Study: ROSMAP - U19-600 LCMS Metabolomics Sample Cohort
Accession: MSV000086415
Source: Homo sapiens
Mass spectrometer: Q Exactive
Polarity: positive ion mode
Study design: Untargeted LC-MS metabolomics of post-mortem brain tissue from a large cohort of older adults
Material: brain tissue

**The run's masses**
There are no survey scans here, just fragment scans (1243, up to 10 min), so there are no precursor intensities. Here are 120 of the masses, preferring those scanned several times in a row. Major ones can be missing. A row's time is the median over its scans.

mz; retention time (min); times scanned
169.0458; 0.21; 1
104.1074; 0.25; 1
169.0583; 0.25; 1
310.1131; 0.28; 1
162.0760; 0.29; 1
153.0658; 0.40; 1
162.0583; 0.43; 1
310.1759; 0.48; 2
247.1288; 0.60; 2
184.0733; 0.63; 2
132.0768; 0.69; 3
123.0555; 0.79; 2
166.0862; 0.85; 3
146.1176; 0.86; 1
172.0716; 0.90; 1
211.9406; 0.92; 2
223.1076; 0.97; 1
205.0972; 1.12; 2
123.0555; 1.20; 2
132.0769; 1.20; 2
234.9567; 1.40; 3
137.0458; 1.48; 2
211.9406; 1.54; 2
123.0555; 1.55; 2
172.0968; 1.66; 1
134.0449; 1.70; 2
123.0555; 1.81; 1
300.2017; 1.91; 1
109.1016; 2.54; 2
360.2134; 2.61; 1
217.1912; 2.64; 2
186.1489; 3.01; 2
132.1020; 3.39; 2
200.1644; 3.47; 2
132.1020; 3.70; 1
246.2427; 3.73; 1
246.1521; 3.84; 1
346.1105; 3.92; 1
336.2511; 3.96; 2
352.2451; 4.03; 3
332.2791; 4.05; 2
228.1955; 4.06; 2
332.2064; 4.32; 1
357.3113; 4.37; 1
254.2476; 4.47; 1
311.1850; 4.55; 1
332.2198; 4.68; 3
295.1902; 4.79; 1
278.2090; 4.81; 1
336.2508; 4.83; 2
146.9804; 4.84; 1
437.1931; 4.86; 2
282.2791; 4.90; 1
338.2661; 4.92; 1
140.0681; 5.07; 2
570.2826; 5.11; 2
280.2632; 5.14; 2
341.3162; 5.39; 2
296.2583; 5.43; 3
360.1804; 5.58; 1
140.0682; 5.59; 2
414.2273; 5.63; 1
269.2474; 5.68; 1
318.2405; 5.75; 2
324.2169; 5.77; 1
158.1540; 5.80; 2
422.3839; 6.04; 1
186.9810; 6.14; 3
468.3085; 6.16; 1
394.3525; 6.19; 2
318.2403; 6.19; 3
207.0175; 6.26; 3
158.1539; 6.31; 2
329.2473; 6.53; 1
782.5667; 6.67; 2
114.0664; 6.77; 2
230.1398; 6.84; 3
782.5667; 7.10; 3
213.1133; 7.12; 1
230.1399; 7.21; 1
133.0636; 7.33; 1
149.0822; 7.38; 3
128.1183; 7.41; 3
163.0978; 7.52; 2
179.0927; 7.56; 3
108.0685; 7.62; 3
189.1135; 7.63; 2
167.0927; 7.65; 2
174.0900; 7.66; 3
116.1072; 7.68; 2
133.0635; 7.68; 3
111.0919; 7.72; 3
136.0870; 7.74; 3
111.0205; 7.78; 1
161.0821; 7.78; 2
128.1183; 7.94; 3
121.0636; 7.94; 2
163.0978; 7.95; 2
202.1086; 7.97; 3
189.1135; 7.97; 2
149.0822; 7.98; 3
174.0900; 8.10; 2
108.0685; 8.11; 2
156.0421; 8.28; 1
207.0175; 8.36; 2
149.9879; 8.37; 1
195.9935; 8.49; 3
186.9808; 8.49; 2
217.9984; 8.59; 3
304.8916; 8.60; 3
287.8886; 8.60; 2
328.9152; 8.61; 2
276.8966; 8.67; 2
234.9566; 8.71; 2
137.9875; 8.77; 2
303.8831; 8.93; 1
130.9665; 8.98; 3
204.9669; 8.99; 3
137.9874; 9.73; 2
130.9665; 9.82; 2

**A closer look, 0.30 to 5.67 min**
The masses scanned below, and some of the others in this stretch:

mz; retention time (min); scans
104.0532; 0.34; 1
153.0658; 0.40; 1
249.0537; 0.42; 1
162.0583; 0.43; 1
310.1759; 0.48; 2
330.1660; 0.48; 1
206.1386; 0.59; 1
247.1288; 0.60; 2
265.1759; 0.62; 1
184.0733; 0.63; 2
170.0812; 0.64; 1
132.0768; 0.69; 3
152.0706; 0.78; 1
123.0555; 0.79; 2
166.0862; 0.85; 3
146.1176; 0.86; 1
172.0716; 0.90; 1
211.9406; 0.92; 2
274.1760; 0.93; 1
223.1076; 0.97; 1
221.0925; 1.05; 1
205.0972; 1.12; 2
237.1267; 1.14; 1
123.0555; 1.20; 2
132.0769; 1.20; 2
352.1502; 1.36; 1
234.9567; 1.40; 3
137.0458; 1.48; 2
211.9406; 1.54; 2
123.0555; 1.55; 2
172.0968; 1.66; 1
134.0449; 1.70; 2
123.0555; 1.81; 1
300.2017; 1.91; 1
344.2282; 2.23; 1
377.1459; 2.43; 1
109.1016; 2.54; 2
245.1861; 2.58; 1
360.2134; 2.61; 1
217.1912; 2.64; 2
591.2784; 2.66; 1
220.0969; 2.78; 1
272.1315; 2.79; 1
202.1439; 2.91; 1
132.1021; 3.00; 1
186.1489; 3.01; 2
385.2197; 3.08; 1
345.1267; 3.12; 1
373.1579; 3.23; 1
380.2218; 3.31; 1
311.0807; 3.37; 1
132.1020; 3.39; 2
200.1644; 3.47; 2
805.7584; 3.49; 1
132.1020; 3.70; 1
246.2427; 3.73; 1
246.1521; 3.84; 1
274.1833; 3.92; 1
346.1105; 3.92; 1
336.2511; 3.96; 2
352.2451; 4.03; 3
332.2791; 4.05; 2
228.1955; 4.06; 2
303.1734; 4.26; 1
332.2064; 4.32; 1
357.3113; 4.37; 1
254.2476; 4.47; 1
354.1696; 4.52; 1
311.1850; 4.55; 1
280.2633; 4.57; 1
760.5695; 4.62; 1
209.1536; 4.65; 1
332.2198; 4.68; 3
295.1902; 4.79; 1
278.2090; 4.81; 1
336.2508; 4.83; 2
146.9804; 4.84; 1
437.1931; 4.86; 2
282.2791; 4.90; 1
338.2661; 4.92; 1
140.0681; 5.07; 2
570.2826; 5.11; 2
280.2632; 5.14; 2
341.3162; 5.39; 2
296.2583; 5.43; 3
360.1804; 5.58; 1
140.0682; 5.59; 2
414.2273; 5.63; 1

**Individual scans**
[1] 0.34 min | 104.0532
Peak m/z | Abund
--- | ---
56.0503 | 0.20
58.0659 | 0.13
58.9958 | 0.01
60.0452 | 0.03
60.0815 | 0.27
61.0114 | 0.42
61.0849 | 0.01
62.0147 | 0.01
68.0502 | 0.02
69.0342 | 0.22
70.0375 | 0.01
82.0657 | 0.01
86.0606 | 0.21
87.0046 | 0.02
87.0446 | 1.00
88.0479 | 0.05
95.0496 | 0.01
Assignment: Composition C4H10NS+; not identified further. Possibly formed in the source.

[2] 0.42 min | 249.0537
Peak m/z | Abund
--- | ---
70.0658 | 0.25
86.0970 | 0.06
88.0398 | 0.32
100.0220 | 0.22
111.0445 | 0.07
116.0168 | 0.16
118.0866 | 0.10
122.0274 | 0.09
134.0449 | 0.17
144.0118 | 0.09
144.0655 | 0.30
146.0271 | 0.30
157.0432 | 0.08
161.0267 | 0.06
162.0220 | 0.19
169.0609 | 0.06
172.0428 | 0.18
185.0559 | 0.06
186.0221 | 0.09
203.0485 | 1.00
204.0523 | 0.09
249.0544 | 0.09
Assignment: C8H13N2O5S+; most likely C8H12N2O5S as [M+H]+. No structure assigned. Class: Carboxylic acids and derivatives.
Chance of each structure for C8H12N2O5S [M+H]+:
CC1(C(=O)O)NC(C(=O)NCC(=O)O)CS1 (in silico) 0.11
O=C(O)CNC(=O)C1CSCC(C(=O)O)N1 (in silico) 0.08
something else 0.81
Peak formulas, by exact mass:
m/z 70.0658 C4H8N+ loss of C4H5NO5S
m/z 86.0970 C5H12N+ loss of C3HNO5S
m/z 88.0398 C3H6NO2+ loss of C5H7NO3S
m/z 100.0220 C4H6NS+ loss of C4H7NO5
m/z 111.0445 C6H7O2+ loss of C2H6N2O3S
m/z 116.0168 C4H6NOS+ loss of C4H7NO4
m/z 118.0866 C5H12NO2+ loss of C3HNO3S
m/z 122.0274 C3H8NO2S+ loss of C5H5NO3
m/z 134.0449 C4H8NO4+ loss of C4H5NOS
m/z 144.0118 C5H6NO2S+ loss of C3H7NO3
m/z 144.0655 C6H10NO3+ loss of C2H3NO2S
m/z 146.0271 C5H8NO2S+ loss of C3H5NO3
m/z 157.0432 C6H9N2OS+ loss of C2H4O4
m/z 161.0267 C6H9O3S+ loss of C2H4N2O2
m/z 162.0220 C5H8NO3S+ loss of C3H5NO2
m/z 169.0609 C7H9N2O3+ loss of CH4O2S
m/z 172.0428 C7H10NO2S+ loss of CH3NO3
m/z 185.0559 C7H9N2O4+ loss of CH4OS
m/z 186.0221 C7H8NO3S+ loss of CH5NO2
m/z 203.0485 C7H11N2O3S+ loss of CH2O2
m/z 249.0544 C8H13N2O5S+ (precursor)

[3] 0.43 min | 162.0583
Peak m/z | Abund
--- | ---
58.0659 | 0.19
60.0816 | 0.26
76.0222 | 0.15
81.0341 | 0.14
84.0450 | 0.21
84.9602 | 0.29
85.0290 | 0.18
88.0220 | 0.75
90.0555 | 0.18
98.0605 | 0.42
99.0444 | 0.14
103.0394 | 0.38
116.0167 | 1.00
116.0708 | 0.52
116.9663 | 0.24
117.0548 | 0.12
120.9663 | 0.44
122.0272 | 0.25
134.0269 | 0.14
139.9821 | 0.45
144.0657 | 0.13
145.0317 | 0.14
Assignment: Composition C6H12NO2S+; not identified further.
Peak formulas, by exact mass:
m/z 58.0659 C3H8N+ loss of C3H4O2S
m/z 60.0816 C3H10N+ loss of C3H2O2S
m/z 76.0222 C2H6NS+ loss of C4H6O2
m/z 81.0341 C5H5O+
m/z 84.0450 C4H6NO+ loss of C2H6OS
m/z 85.0290 C4H5O2+ loss of C2H7NS
m/z 88.0220 C3H6NS+ loss of C3H6O2
m/z 90.0555 C3H8NO2+ loss of C3H4S
m/z 98.0605 C5H8NO+ loss of CH4OS
m/z 99.0444 C5H7O2+ loss of CH5NS
m/z 116.0167 C4H6NOS+ loss of C2H6O
m/z 116.0708 C5H10NO2+ loss of CH2S
m/z 122.0272 C3H8NO2S+ loss of C3H4
m/z 134.0269 C4H8NO2S+ loss of C2H4
m/z 145.0317 C6H9O2S+ loss of NH3

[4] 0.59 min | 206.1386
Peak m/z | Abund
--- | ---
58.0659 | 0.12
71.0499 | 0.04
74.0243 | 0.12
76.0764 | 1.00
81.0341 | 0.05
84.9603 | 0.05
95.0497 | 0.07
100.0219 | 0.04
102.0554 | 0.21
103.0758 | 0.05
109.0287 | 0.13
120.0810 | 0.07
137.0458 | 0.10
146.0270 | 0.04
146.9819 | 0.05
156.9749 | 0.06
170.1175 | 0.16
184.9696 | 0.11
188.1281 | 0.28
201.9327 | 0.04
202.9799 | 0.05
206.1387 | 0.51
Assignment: C9H20NO4+; most likely C9H19NO4 as [M+H]+. No structure assigned.
Chance of each structure for C9H19NO4 [M+H]+:
Dexpanthenol, CC(C)(CO)C(O)C(=O)NCCCO 0.47
CC(O)CNC(=O)C(O)C(C)(C)CO (in silico) 0.04
4,4-dihydroxy-N-(3-hydroxypropyl)-3,3-dimethylbutanamide, CC(C)(CC(=O)NCCCO)C(O)O 0.03
something else 0.46
Peak formulas, by exact mass:
m/z 58.0659 C3H8N+ loss of C6H12O4
m/z 71.0499 C4H7O+ loss of C5H13NO3
m/z 74.0243 C2H4NO2+ loss of C7H16O2
m/z 76.0764 C3H10NO+ loss of C6H10O3
m/z 81.0341 C5H5O+
m/z 95.0497 C6H7O+
m/z 102.0554 C4H8NO2+ loss of C5H12O2
m/z 103.0758 C5H11O2+ loss of C4H9NO2
m/z 109.0287 C6H5O2+
m/z 120.0810 C8H10N+
m/z 170.1175 C9H16NO2+ loss of 2 H2O
m/z 188.1281 C9H18NO3+ loss of H2O
m/z 206.1387 C9H20NO4+ (precursor)

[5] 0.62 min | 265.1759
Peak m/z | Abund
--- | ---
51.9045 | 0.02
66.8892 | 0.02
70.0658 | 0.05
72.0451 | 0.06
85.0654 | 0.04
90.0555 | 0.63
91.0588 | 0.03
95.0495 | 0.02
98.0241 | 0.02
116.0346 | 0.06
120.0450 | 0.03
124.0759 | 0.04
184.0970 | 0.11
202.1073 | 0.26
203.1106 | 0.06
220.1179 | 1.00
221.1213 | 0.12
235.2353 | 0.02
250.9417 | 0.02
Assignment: Composition C11H25N2O5+; not identified further. Class: Carboxylic acids and derivatives.
Peak formulas, by exact mass:
m/z 70.0658 C4H8N+ loss of C7H17NO5
m/z 72.0451 C3H6NO+ loss of C8H19NO4
m/z 90.0555 C3H8NO2+ loss of C8H17NO3
m/z 116.0346 C4H6NO3+
m/z 124.0759 C7H10NO+
m/z 184.0970 C9H14NO3+
m/z 202.1073 C9H16NO4+
m/z 220.1179 C9H18NO5+ loss of C2H7N

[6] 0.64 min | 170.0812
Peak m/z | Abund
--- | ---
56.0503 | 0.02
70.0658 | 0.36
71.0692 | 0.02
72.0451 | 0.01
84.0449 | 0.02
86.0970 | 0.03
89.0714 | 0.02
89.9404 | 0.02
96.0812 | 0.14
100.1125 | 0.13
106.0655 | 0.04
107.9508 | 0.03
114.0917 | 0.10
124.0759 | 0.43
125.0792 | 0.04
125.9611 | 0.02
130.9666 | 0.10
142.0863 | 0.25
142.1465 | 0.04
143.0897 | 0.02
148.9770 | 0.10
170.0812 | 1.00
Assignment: Composition C8H12NO3+; not identified further.
Peak formulas, by exact mass:
m/z 56.0503 C3H6N+ loss of C5H6O3
m/z 70.0658 C4H8N+ loss of C4H4O3
m/z 84.0449 C4H6NO+ loss of C4H6O2
m/z 86.0970 C5H12N+ loss of C3O3
m/z 96.0812 C6H10N+ loss of C2H2O3
m/z 106.0655 C7H8N+ loss of CH2O2 + H2O
m/z 114.0917 C6H12NO+ loss of C2O2
m/z 124.0759 C7H10NO+ loss of CH2O2
m/z 142.0863 C7H12NO2+ loss of CO
m/z 170.0812 C8H12NO3+ (precursor)

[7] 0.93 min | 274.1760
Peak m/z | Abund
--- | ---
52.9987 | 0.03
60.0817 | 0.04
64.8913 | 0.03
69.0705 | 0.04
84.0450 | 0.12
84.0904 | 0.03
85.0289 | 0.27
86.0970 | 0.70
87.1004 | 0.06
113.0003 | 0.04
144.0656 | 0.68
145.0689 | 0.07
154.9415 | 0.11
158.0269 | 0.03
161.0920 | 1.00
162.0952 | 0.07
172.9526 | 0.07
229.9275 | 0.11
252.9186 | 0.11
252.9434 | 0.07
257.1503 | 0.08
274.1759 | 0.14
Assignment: C12H24N3O4+; most likely C12H23N3O4 as [M+H]+. No structure assigned. Class: Carboxylic acids and derivatives.
Chance of each structure for C12H23N3O4 [M+H]+:
COC(=O)C(CCC(N)=O)NC(=O)C(N)CC(C)C (in silico) 0.13
CCC(C)C(N)C(=O)NC(CCC(N)=O)C(=O)OC (in silico) 0.05
something else 0.82
Peak formulas, by exact mass:
m/z 84.0450 C4H6NO+ loss of C8H18N2O3
m/z 85.0289 C4H5O2+ loss of C8H19N3O2
m/z 86.0970 C5H12N+ loss of C7H12N2O4
m/z 144.0656 C6H10NO3+ loss of C6H14N2O
m/z 161.0920 C6H13N2O3+ loss of C6H11NO
m/z 257.1503 C12H21N2O4+ loss of NH3
m/z 274.1759 C12H24N3O4+ (precursor)

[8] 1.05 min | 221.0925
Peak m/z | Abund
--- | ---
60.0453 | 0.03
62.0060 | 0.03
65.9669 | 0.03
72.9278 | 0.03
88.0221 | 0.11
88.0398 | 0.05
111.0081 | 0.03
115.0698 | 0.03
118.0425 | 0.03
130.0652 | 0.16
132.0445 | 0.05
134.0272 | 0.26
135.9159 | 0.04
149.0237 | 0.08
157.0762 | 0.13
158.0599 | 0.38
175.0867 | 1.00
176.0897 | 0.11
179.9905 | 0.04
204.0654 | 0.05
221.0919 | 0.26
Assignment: [M+H]+ of C11H12N2O3; best candidate, uncertain: Oxindolylalanine, NC(CC1C(=O)Nc2ccccc21)C(=O)O.
Chance of each structure for C11H12N2O3 [M+H]+:
Oxindolylalanine, NC(CC1C(=O)Nc2ccccc21)C(=O)O 0.61
O=C(O)C1CC2c3ccccc3NOC2N1 0.04
2-(3-amino-2-oxo-3,4-dihydro-1H-quinolin-4-yl)acetic acid, NC1C(=O)Nc2ccccc2C1CC(=O)O 0.04
O=C(O)C1CC2(O)c3ccccc3NC2N1 0.03
something else 0.28
Peak formulas, by exact mass:
m/z 88.0398 C3H6NO2+ loss of C8H7NO
m/z 130.0652 C9H8N+ loss of C2H5NO3
m/z 132.0445 C8H6NO+ loss of C3H7NO2
m/z 149.0237 C8H5O3+ loss of C3H8N2
m/z 157.0762 C10H9N2+ loss of CH2O2 + H2O
m/z 158.0599 C10H8NO+ loss of CH5NO2
m/z 175.0867 C10H11N2O+ loss of CH2O2
m/z 204.0654 C11H10NO3+ loss of NH3
m/z 221.0919 C11H13N2O3+ (precursor)

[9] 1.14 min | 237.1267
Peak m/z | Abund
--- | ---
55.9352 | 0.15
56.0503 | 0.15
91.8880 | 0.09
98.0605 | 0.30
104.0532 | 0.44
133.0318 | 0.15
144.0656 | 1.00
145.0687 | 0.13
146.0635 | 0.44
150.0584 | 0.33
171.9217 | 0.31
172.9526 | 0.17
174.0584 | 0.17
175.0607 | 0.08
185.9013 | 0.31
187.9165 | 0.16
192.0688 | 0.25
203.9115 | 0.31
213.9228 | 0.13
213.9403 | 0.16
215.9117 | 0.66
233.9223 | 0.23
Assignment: Precursor loses C2H7N to 192.0688, C3H9NO2 to 146.0635.

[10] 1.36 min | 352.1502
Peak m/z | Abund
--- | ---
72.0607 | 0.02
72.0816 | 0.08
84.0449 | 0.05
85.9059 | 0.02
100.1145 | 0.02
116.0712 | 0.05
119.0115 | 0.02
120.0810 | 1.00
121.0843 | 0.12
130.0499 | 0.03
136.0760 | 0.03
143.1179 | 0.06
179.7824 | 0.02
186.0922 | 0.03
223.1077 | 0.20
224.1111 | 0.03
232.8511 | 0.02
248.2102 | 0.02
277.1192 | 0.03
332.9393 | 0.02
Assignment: C16H22N3O6+; most likely C16H21N3O6 as [M+H]+. No structure assigned. Class: Carboxylic acids and derivatives.
Chance of each structure for C16H21N3O6 [M+H]+:
NC(CCC(=O)NC(Cc1ccccc1)C(=O)NCC(=O)O)C(=O)O (in silico) 0.20
Glu-Phe-Gly, NC(CCC(=O)O)C(=O)NC(Cc1ccccc1)C(=O)NCC(=O)O 0.04
Gly-Phe-Glu, NCC(=O)NC(Cc1ccccc1)C(=O)NC(CCC(=O)O)C(=O)O 0.03
something else 0.73
Peak formulas, by exact mass:
m/z 72.0816 C4H10N+
m/z 84.0449 C4H6NO+
m/z 116.0712 C5H10NO2+
m/z 120.0810 C8H10N+
m/z 143.1179 C7H15N2O+
m/z 223.1077 C11H15N2O3+ loss of C5H7NO3

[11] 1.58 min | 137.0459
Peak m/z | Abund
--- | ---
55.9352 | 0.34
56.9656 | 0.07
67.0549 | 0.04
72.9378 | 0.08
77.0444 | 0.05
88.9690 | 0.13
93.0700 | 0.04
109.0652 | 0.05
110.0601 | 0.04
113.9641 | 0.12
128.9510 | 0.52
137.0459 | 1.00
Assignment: Best ion formula, uncertain: C5H5N4O+. The call may need more than this one scan. Some main peaks are unassigned, so the spectrum may be mixed.

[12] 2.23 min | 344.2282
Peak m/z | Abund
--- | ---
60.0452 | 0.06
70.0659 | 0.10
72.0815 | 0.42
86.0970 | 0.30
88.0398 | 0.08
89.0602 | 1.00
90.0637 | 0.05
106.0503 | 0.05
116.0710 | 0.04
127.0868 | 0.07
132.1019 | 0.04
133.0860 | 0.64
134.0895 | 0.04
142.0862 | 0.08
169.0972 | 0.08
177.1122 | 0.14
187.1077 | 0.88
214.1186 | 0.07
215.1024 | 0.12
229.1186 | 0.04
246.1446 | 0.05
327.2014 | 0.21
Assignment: Composition C14H34NO8+; not identified further. Class: Organooxygen compounds.
Peak formulas, by exact mass:
m/z 89.0602 C4H9O2+
m/z 133.0860 C6H13O3+
m/z 177.1122 C8H17O4+
m/z 327.2014 C14H31O8+ loss of NH3

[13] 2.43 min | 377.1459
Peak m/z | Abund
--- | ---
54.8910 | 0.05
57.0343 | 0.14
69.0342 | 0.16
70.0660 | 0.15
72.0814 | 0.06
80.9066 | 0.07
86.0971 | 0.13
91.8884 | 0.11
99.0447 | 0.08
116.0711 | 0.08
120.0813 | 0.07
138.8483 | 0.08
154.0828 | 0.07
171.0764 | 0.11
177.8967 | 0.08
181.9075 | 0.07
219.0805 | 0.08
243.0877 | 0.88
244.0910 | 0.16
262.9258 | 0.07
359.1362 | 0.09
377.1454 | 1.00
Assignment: [M+H]+ of C17H20N4O6; probably Riboflavin, Cc1cc2nc3c(=O)[nH]c(=O)nc-3n(CC(O)C(O)C(O)CO)c2cc1C or a near isomer. Class: Pteridines and derivatives.
Chance of each structure for C17H20N4O6 [M+H]+:
Riboflavin, Cc1cc2nc3c(=O)[nH]c(=O)nc-3n(CC(O)C(O)C(O)CO)c2cc1C 0.40
Cc1ccc2c(nc3c(=O)[nH]c(=O)nc-3n2CC(O)C(O)C(O)CO)c1C 0.03
something else 0.57
Peak formulas, by exact mass:
m/z 57.0343 C3H5O+
m/z 69.0342 C4H5O+
m/z 70.0660 C4H8N+
m/z 72.0814 C4H10N+
m/z 86.0971 C5H12N+
m/z 99.0447 C5H7O2+
m/z 116.0711 C5H10NO2+
m/z 120.0813 C8H10N+
m/z 154.0828 C3H12N3O4+
m/z 171.0764 C7H11N2O3+
m/z 243.0877 C12H11N4O2+ loss of C5H10O4
m/z 359.1362 C17H19N4O5+ loss of H2O
m/z 377.1454 C17H21N4O6+ (precursor)

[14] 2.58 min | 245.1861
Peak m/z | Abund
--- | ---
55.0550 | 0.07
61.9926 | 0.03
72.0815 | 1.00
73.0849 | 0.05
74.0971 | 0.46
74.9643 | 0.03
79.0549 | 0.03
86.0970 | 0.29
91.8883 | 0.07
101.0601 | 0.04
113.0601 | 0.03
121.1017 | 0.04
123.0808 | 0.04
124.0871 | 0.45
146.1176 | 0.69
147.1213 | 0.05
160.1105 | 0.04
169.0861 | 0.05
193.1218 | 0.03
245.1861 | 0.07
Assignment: C12H25N2O3+; most likely C12H24N2O3 as [M+H]+. No structure assigned. Class: Carboxylic acids and derivatives.
Chance of each structure for C12H24N2O3 [M+H]+:
COC(=O)C(CC(C)C)NC(=O)C(N)C(C)C 0.17
something else 0.83
Peak formulas, by exact mass:
m/z 55.0550 C4H7+ loss of C8H18N2O3
m/z 72.0815 C4H10N+ loss of C8H15NO3
m/z 74.0971 C4H12N+ loss of C8H13NO3
m/z 86.0970 C5H12N+ loss of C7H13NO3
m/z 146.1176 C7H16NO2+ loss of C5H9NO
m/z 245.1861 C12H25N2O3+ (precursor)

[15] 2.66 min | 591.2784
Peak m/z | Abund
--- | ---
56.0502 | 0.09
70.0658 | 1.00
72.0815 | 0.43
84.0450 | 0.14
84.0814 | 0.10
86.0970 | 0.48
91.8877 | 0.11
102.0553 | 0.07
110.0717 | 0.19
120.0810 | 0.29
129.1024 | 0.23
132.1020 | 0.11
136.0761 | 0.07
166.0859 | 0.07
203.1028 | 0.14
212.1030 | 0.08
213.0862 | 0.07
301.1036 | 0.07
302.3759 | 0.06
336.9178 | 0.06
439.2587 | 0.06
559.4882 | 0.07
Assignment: Small ions: 136.0761 C8H10NO+, 132.1020 C6H14NO2+, 129.1024 C6H13N2O+, 120.0810 C8H10N+, 110.0717 C5H8N3+, 102.0553 C4H8NO2+, 86.0970 C5H12N+. Often a marker: 120.0810 (phenylalanine immonium), 110.0717 (histidine immonium), 86.0970 (leucine or isoleucine immonium); isomers are possible.

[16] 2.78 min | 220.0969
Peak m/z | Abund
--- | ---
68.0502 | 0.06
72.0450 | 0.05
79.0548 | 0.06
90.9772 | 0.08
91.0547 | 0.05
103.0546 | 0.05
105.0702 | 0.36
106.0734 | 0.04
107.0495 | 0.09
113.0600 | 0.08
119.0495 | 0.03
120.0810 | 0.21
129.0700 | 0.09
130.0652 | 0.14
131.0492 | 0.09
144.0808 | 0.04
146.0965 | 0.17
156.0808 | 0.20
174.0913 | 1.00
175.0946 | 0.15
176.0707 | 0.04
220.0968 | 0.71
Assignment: Composition C12H14NO3+; not identified further. Class: Carboxylic acids and derivatives.
Peak formulas, by exact mass:
m/z 68.0502 C4H6N+ loss of C8H8O3
m/z 72.0450 C3H6NO+ loss of C9H8O2
m/z 79.0548 C6H7+ loss of C6H7NO3
m/z 91.0547 C7H7+ loss of C5H7NO3
m/z 103.0546 C8H7+ loss of C4H7NO3
m/z 105.0702 C8H9+ loss of C4H5NO3
m/z 107.0495 C7H7O+ loss of C5H7NO2
m/z 113.0600 C6H9O2+ loss of C6H5NO
m/z 120.0810 C8H10N+ loss of C4H4O3
m/z 129.0700 C10H9+ loss of C2H5NO3
m/z 130.0652 C9H8N+ loss of C3H6O3
m/z 131.0492 C9H7O+ loss of C3H7NO2
m/z 144.0808 C10H10N+ loss of C2H4O3
m/z 146.0965 C10H12N+ loss of C2H2O3
m/z 156.0808 C11H10N+ loss of CH2O2 + H2O
m/z 174.0913 C11H12NO+ loss of CH2O2
m/z 220.0968 C12H14NO3+ (precursor)

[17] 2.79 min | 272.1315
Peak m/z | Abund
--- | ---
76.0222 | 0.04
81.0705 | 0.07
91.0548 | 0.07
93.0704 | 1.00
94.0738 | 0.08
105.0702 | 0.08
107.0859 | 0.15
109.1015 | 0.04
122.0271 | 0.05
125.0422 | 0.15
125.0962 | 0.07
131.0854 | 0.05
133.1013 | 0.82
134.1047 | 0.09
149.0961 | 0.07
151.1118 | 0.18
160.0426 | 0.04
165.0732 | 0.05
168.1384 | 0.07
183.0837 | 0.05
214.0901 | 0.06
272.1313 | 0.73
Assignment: Best ion formula, uncertain: C13H22NO3S+.
Peak formulas, by exact mass:
m/z 81.0705 C6H9+ loss of C7H13NO3S
m/z 91.0548 C7H7+ loss of C6H15NO3S
m/z 93.0704 C7H9+ loss of C6H13NO3S
m/z 105.0702 C8H9+ loss of C5H13NO3S
m/z 107.0859 C8H11+ loss of C5H11NO3S
m/z 109.1015 C8H13+ loss of C5H9NO3S
m/z 122.0271 C3H8NO2S+ loss of C10H14O
m/z 125.0422 C7H9S+ loss of C6H13NO3
m/z 125.0962 C8H13O+ loss of C5H9NO2S
m/z 131.0854 C10H11+
m/z 133.1013 C10H13+ loss of C3H9NO3S
m/z 149.0961 C10H13O+ loss of C3H9NO2S
m/z 151.1118 C10H15O+ loss of C3H7NO2S
m/z 165.0732 C10H13S+ loss of C3H9NO3
m/z 168.1384 C10H18NO+ loss of C3H4O2S
m/z 183.0837 C10H15OS+ loss of C3H7NO2
m/z 214.0901 C10H16NO2S+ loss of C3H6O
m/z 272.1313 C13H22NO3S+ (precursor)

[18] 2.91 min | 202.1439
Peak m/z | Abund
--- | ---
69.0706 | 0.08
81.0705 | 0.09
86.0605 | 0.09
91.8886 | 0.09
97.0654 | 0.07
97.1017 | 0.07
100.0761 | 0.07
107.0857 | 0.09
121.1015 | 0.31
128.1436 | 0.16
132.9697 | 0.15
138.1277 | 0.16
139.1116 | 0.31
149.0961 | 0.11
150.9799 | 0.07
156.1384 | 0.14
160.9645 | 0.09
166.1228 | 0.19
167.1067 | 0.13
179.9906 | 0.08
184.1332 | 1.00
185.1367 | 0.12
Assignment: Composition C10H20NO3+; not identified further.
Peak formulas, by exact mass:
m/z 69.0706 C5H9+ loss of C5H11NO3
m/z 81.0705 C6H9+ loss of C4H11NO3
m/z 86.0605 C4H8NO+ loss of C6H12O2
m/z 97.0654 C6H9O+ loss of C4H11NO2
m/z 97.1017 C7H13+ loss of C3H7NO3
m/z 100.0761 C5H10NO+ loss of C5H10O2
m/z 107.0857 C8H11+
m/z 121.1015 C9H13+
m/z 128.1436 C8H18N+ loss of C2H2O3
m/z 138.1277 C9H16N+ loss of CH2O2 + H2O
m/z 139.1116 C9H15O+ loss of CH5NO2
m/z 149.0961 C10H13O+ loss of 2 H2O + NH3
m/z 156.1384 C9H18NO+ loss of CH2O2
m/z 166.1228 C10H16NO+ loss of 2 H2O
m/z 167.1067 C10H15O2+ loss of H2O + NH3
m/z 184.1332 C10H18NO2+ loss of H2O

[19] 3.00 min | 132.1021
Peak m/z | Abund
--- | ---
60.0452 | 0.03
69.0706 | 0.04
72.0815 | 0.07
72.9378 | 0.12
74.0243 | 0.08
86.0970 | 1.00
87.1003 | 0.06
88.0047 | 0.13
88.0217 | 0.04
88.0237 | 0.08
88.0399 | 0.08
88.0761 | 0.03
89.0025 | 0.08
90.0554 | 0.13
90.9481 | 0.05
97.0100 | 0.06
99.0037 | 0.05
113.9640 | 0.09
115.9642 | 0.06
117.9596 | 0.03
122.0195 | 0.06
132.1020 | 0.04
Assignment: C6H14NO2+; most likely C6H13NO2 as [M+H]+. No structure assigned. Class: Carboxylic acids and derivatives.
Peak formulas, by exact mass:
m/z 69.0706 C5H9+ loss of CH5NO2
m/z 72.0815 C4H10N+ loss of C2H4O2
m/z 74.0243 C2H4NO2+ loss of C4H10
m/z 86.0970 C5H12N+ loss of CH2O2
m/z 88.0399 C3H6NO2+ loss of C3H8
m/z 90.0554 C3H8NO2+ loss of C3H6
m/z 132.1020 C6H14NO2+ (precursor)

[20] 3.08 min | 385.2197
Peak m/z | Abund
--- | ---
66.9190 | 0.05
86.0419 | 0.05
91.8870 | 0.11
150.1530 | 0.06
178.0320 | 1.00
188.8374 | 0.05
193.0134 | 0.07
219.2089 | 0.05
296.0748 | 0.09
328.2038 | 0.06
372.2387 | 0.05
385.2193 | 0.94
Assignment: Best ion formula, uncertain: C18H34NaO7+. This ion alone may not settle the call. Some main peaks are unassigned, so the spectrum may be mixed.

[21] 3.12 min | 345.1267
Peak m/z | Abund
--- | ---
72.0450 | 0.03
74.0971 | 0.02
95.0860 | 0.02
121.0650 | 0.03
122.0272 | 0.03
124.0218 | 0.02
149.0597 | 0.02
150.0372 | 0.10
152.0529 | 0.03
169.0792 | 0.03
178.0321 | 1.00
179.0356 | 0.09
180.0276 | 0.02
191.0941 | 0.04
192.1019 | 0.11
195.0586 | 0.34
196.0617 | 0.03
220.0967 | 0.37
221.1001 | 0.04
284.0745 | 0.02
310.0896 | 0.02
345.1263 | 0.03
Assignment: C18H21N2O3S+; most likely C18H20N2O3S as [M+H]+. No structure assigned. Class: Benzothiazepines.
Chance of each structure for C18H20N2O3S [M+H]+:
COc1ccc(C2Sc3ccccc3N(CCN)C(=O)C2O)cc1 (in silico) 0.22
something else 0.78
Peak formulas, by exact mass:
m/z 150.0372 C8H8NS+ loss of C10H13NO3
m/z 178.0321 C9H8NOS+ loss of C9H13NO2
m/z 192.1019 C11H14NO2+ loss of C7H7NOS
m/z 195.0586 C9H11N2OS+ loss of C9H10O2
m/z 220.0967 C12H14NO3+ loss of C6H7NS
m/z 345.1263 C18H21N2O3S+ (precursor)

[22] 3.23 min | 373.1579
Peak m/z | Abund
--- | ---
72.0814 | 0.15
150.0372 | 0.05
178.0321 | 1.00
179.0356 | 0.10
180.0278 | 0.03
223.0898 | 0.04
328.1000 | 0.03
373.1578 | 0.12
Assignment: Putatively Desacetyldiltiazem (C20H24N2O3S, [M+H]+): COc1ccc(C2Sc3ccccc3N(CCN(C)C)C(=O)C2O)cc1 No standard was run, so an isomer is possible. Compound class: Benzothiazepines.
Peak formulas, by exact mass:
m/z 150.0372 C8H8NS+
m/z 178.0321 C9H8NOS+ loss of C11H17NO2
m/z 223.0898 C11H15N2OS+ loss of C9H10O2
m/z 328.1000 C18H18NO3S+ loss of C2H7N
m/z 373.1578 C20H25N2O3S+ (precursor)

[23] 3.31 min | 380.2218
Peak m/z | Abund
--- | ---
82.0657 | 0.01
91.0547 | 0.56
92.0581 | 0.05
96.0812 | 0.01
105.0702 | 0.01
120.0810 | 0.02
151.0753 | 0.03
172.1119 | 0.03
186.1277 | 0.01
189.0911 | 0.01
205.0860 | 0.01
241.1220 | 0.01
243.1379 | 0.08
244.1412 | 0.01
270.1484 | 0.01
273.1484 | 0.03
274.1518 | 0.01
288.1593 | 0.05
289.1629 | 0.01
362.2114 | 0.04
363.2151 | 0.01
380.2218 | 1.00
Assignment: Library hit: donepezil; C24H29NO3; [M+H]+; O(C)c1cc2c(cc1OC)CC(CC1CCN(Cc3ccccc3)CC1)C2=O. (Piperidines).
Peak formulas, by exact mass:
m/z 82.0657 C5H8N+
m/z 91.0547 C7H7+ benzyl/tropylium
m/z 96.0812 C6H10N+
m/z 105.0702 C8H9+
m/z 120.0810 C8H10N+
m/z 151.0753 C9H11O2+
m/z 172.1119 C12H14N+
m/z 186.1277 C13H16N+ loss of C11H14O3
m/z 189.0911 C12H13O2+ loss of C12H17NO
m/z 205.0860 C12H13O3+ (piece *CC1Cc2cc(OC)c(OC)cc2C1=O)
m/z 241.1220 C16H17O2+ loss of C8H13NO
m/z 243.1379 C16H19O2+ loss of C8H11NO
m/z 270.1484 C17H20NO2+ loss of C7H10O
m/z 273.1484 C17H21O3+ loss of C7H9N
m/z 288.1593 C17H22NO3+ (piece *N1CCC(CC2Cc3cc(OC)c(OC)cc3C2=O)CC1)
m/z 362.2114 C24H28NO2+ loss of H2O
m/z 380.2218 C24H30NO3+ (precursor)

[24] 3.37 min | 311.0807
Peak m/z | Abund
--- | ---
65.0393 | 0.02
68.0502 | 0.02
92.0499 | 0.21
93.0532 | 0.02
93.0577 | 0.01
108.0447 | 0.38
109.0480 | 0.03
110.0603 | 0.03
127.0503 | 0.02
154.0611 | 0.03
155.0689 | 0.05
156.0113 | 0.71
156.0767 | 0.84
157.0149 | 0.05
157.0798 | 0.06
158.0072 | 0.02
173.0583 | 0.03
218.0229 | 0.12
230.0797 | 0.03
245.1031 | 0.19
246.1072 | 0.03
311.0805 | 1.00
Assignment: [M+H]+ of Sulfadimethoxine (C12H14N4O4S); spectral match. COc1cc(NS(=O)(=O)c2ccc(N)cc2)nc(OC)n1 Alternative with the same formula: Sulfadoxine (COc1ncnc(NS(=O)(=O)c2ccc(N)cc2)c1OC). Class: Benzenoids > Benzene and substituted derivatives.
Peak formulas, by exact mass:
m/z 65.0393 C5H5+
m/z 92.0499 C6H6N+
m/z 108.0447 C6H6NO+
m/z 110.0603 C6H8NO+
m/z 127.0503 C5H7N2O2+ loss of C7H8N2O2S
m/z 154.0611 C6H8N3O2+ loss of C6H7NO2S
m/z 156.0113 C6H6NO2S+ loss of C6H9N3O2
m/z 156.0767 C6H10N3O2+ loss of C6H5NO2S
m/z 218.0229 C6H8N3O4S+ loss of C6H7N
m/z 245.1031 C12H13N4O2+ loss of H2O2S
m/z 311.0805 C12H15N4O4S+ (precursor)

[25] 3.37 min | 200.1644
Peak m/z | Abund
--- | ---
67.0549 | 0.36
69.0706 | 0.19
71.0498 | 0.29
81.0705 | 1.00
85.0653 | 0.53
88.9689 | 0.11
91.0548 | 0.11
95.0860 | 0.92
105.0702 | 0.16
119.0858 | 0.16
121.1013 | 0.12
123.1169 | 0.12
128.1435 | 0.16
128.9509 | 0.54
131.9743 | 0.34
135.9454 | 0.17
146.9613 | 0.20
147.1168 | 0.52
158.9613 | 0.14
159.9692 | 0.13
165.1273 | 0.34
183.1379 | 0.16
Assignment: Composition C11H22NO2+; not identified further.
Peak formulas, by exact mass:
m/z 67.0549 C5H7+ loss of C6H15NO2
m/z 69.0706 C5H9+ loss of C6H13NO2
m/z 71.0498 C4H7O+ loss of C7H15NO
m/z 81.0705 C6H9+ loss of C5H13NO2
m/z 85.0653 C5H9O+ loss of C6H13NO
m/z 91.0548 C7H7+
m/z 95.0860 C7H11+ loss of C4H11NO2
m/z 105.0702 C8H9+
m/z 119.0858 C9H11+
m/z 121.1013 C9H13+
m/z 123.1169 C9H15+ loss of C2H7NO2
m/z 147.1168 C11H15+ loss of 2 H2O + NH3
m/z 165.1273 C11H17O+ loss of H2O + NH3
m/z 183.1379 C11H19O2+ loss of NH3

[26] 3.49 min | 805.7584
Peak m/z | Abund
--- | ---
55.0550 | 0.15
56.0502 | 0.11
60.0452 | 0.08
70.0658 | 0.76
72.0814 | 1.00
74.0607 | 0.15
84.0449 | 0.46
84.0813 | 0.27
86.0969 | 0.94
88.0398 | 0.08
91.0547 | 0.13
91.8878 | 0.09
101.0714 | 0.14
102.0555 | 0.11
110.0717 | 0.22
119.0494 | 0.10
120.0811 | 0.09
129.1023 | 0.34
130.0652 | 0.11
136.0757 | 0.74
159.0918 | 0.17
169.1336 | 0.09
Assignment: Small ions: 169.1336 C9H17N2O+, 159.0918 C10H11N2+, 136.0757 C8H10NO+, 130.0652 C9H8N+, 129.1023 C6H13N2O+, 120.0811 C8H10N+, 110.0717 C5H8N3+, 102.0555 C4H8NO2+, 101.0714 C4H9N2O+, 91.0547 C7H7+, 88.0398 C3H6NO2+, 86.0969 C5H12N+, 84.0813 C5H10N+, 84.0449 C4H6NO+. Often a marker: 159.0918 (tryptophan immonium), 136.0757 (tyrosine immonium), 110.0717 (histidine immonium); isomers are possible.

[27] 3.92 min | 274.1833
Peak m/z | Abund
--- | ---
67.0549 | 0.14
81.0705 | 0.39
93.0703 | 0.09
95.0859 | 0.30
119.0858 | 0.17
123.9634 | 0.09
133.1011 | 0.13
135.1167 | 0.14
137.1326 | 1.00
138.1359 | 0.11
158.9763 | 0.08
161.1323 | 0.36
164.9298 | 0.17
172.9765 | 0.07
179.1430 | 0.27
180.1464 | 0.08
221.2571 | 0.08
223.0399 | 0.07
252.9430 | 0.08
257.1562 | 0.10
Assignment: Composition C14H28NO2S+; not identified further.
Peak formulas, by exact mass:
m/z 67.0549 C5H7+
m/z 81.0705 C6H9+ loss of C8H19NO2S
m/z 93.0703 C7H9+
m/z 95.0859 C7H11+ loss of C7H17NO2S
m/z 119.0858 C9H11+
m/z 133.1011 C10H13+
m/z 135.1167 C10H15+
m/z 137.1326 C10H17+ loss of C4H11NO2S
m/z 161.1323 C12H17+
m/z 179.1430 C12H19O+

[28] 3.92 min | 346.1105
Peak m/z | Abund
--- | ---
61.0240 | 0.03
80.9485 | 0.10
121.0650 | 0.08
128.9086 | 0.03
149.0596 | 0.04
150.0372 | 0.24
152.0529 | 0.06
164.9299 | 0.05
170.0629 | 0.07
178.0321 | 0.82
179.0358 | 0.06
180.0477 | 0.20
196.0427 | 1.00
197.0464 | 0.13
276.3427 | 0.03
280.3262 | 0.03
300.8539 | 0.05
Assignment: [M+H]+ of C18H19NO4S; best candidate, uncertain: COc1ccc(C2Sc3ccccc3N(CCO)C(=O)C2O)cc1. Class: Benzothiazepines.
Chance of each structure for C18H19NO4S [M+H]+:
COc1ccc(C2Sc3ccccc3N(CCO)C(=O)C2O)cc1 0.58
something else 0.42
Peak formulas, by exact mass:
m/z 121.0650 C8H9O+
m/z 149.0596 C9H9O2+ loss of C9H11NO2S
m/z 150.0372 C8H8NS+ loss of C10H12O4
m/z 152.0529 C8H10NS+ loss of C10H10O4
m/z 170.0629 C8H12NOS+ loss of C10H8O3
m/z 178.0321 C9H8NOS+ loss of C9H12O3
m/z 180.0477 C9H10NOS+ loss of C9H10O3
m/z 196.0427 C9H10NO2S+ loss of C9H10O2

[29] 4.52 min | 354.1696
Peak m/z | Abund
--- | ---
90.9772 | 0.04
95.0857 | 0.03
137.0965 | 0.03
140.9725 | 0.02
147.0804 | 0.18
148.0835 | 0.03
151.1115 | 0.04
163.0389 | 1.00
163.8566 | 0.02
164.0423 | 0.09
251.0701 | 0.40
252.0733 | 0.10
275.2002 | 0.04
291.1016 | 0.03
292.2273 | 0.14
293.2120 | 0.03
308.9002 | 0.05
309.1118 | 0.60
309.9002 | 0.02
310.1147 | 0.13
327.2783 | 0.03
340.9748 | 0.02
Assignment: Best ion formula, uncertain: C21H24NO4+.
Peak formulas, by exact mass:
m/z 147.0804 C10H11O+
m/z 163.0389 C9H7O3+ loss of C12H17NO
m/z 251.0701 C16H11O3+ loss of C5H13NO
m/z 309.1118 C19H17O4+ loss of C2H7N

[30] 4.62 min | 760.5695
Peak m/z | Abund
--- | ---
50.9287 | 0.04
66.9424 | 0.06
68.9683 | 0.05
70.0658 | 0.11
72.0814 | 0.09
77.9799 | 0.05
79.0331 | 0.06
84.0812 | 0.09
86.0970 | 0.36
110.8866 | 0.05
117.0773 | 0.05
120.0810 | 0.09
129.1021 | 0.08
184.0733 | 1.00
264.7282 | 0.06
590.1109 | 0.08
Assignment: Small ions: 129.1021 C6H13N2O+, 120.0810 C8H10N+, 86.0970 C5H12N+, 84.0812 C5H10N+, 72.0814 C4H10N+.

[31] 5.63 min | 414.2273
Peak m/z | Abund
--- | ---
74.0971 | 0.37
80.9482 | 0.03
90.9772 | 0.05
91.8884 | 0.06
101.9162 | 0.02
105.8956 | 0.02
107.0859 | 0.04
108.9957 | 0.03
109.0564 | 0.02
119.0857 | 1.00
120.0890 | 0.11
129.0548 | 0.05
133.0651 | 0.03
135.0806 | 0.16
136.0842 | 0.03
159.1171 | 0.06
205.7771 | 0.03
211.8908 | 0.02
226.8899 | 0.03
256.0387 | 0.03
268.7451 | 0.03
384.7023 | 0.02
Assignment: Composition C24H32NO5+; not identified further.
Peak formulas, by exact mass:
m/z 107.0859 C8H11+
m/z 119.0857 C9H11+
m/z 129.0548 C6H9O3+
m/z 135.0806 C9H11O+
m/z 159.1171 C12H15+

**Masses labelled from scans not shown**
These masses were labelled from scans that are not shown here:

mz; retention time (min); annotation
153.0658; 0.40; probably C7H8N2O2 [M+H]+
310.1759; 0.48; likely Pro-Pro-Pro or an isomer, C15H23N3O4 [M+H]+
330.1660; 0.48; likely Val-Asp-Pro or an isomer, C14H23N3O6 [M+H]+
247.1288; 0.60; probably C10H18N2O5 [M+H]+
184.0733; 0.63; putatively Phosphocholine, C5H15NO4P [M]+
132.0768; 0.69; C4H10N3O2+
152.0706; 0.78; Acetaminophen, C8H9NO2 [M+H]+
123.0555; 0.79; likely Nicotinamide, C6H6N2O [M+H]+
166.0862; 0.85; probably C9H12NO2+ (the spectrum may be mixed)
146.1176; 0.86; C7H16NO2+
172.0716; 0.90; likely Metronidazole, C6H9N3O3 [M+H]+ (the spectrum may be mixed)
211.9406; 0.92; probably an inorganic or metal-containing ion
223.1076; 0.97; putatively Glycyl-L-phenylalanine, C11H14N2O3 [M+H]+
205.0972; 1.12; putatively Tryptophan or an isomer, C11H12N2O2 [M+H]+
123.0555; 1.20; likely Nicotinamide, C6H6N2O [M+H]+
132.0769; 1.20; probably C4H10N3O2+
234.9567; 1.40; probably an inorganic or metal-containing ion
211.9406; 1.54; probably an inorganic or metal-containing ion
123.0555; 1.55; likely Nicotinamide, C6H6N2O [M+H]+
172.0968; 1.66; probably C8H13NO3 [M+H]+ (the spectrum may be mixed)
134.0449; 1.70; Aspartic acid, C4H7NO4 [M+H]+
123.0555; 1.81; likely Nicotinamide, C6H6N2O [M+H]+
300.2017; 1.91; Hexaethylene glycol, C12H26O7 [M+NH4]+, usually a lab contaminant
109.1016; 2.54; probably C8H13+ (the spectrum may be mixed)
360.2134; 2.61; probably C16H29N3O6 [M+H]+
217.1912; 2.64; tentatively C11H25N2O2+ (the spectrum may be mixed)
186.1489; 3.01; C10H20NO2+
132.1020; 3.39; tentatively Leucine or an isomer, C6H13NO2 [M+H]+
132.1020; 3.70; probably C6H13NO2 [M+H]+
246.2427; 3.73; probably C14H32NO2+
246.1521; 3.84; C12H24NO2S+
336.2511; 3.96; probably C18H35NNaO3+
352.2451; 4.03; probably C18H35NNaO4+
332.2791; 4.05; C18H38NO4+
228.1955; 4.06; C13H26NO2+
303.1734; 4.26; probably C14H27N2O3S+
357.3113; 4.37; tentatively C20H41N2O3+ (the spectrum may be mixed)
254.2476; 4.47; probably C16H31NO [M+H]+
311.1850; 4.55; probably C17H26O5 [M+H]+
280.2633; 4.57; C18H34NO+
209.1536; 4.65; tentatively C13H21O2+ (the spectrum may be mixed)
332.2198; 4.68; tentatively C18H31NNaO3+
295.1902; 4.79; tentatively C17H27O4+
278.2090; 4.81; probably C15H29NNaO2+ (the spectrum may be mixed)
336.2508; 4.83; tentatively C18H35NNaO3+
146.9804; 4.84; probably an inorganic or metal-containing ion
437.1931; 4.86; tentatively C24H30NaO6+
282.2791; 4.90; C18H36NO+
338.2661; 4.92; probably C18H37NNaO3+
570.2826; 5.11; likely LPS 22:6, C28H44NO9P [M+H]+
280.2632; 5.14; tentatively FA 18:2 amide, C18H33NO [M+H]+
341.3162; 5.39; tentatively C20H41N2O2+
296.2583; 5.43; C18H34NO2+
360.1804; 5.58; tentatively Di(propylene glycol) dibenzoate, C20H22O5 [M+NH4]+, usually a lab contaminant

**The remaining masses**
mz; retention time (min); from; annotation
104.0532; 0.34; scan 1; probably C4H10NS+
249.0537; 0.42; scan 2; probably C8H12N2O5S [M+H]+
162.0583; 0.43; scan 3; C6H12NO2S+
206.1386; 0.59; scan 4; probably C9H19NO4 [M+H]+
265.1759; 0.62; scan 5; C11H25N2O5+
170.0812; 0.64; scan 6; C8H12NO3+
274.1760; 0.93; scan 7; probably C12H23N3O4 [M+H]+
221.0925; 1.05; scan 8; tentatively Oxindolylalanine, C11H12N2O3 [M+H]+
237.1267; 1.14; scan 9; unlabelled
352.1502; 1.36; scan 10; probably C16H21N3O6 [M+H]+
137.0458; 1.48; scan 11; tentatively C5H5N4O+ (the spectrum may be mixed)
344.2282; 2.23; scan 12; C14H34NO8+
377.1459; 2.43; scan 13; likely Riboflavin or an isomer, C17H20N4O6 [M+H]+
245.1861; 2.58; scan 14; probably C12H24N2O3 [M+H]+
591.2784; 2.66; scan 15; unlabelled
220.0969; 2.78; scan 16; C12H14NO3+
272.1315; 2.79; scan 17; tentatively C13H22NO3S+
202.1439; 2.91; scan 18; C10H20NO3+
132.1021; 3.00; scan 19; probably C6H13NO2 [M+H]+
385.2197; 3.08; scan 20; tentatively C18H34NaO7+ (the spectrum may be mixed)
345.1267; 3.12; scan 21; probably C18H20N2O3S [M+H]+
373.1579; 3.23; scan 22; putatively Desacetyldiltiazem, C20H24N2O3S [M+H]+
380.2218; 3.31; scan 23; putatively donepezil, C24H29NO3 [M+H]+
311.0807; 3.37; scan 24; putatively Sulfadimethoxine or an isomer, C12H14N4O4S [M+H]+, often an added standard
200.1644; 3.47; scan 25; C11H22NO2+
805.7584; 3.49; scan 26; unlabelled
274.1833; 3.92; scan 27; C14H28NO2S+
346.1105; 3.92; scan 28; tentatively COc1ccc(C2Sc3ccccc3N(CCO)C(=O)C2O)cc1, C18H19NO4S [M+H]+
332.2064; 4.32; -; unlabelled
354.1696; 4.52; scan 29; tentatively C21H24NO4+
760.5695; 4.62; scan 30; unlabelled
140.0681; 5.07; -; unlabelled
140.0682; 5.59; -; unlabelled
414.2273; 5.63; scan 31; C24H32NO5+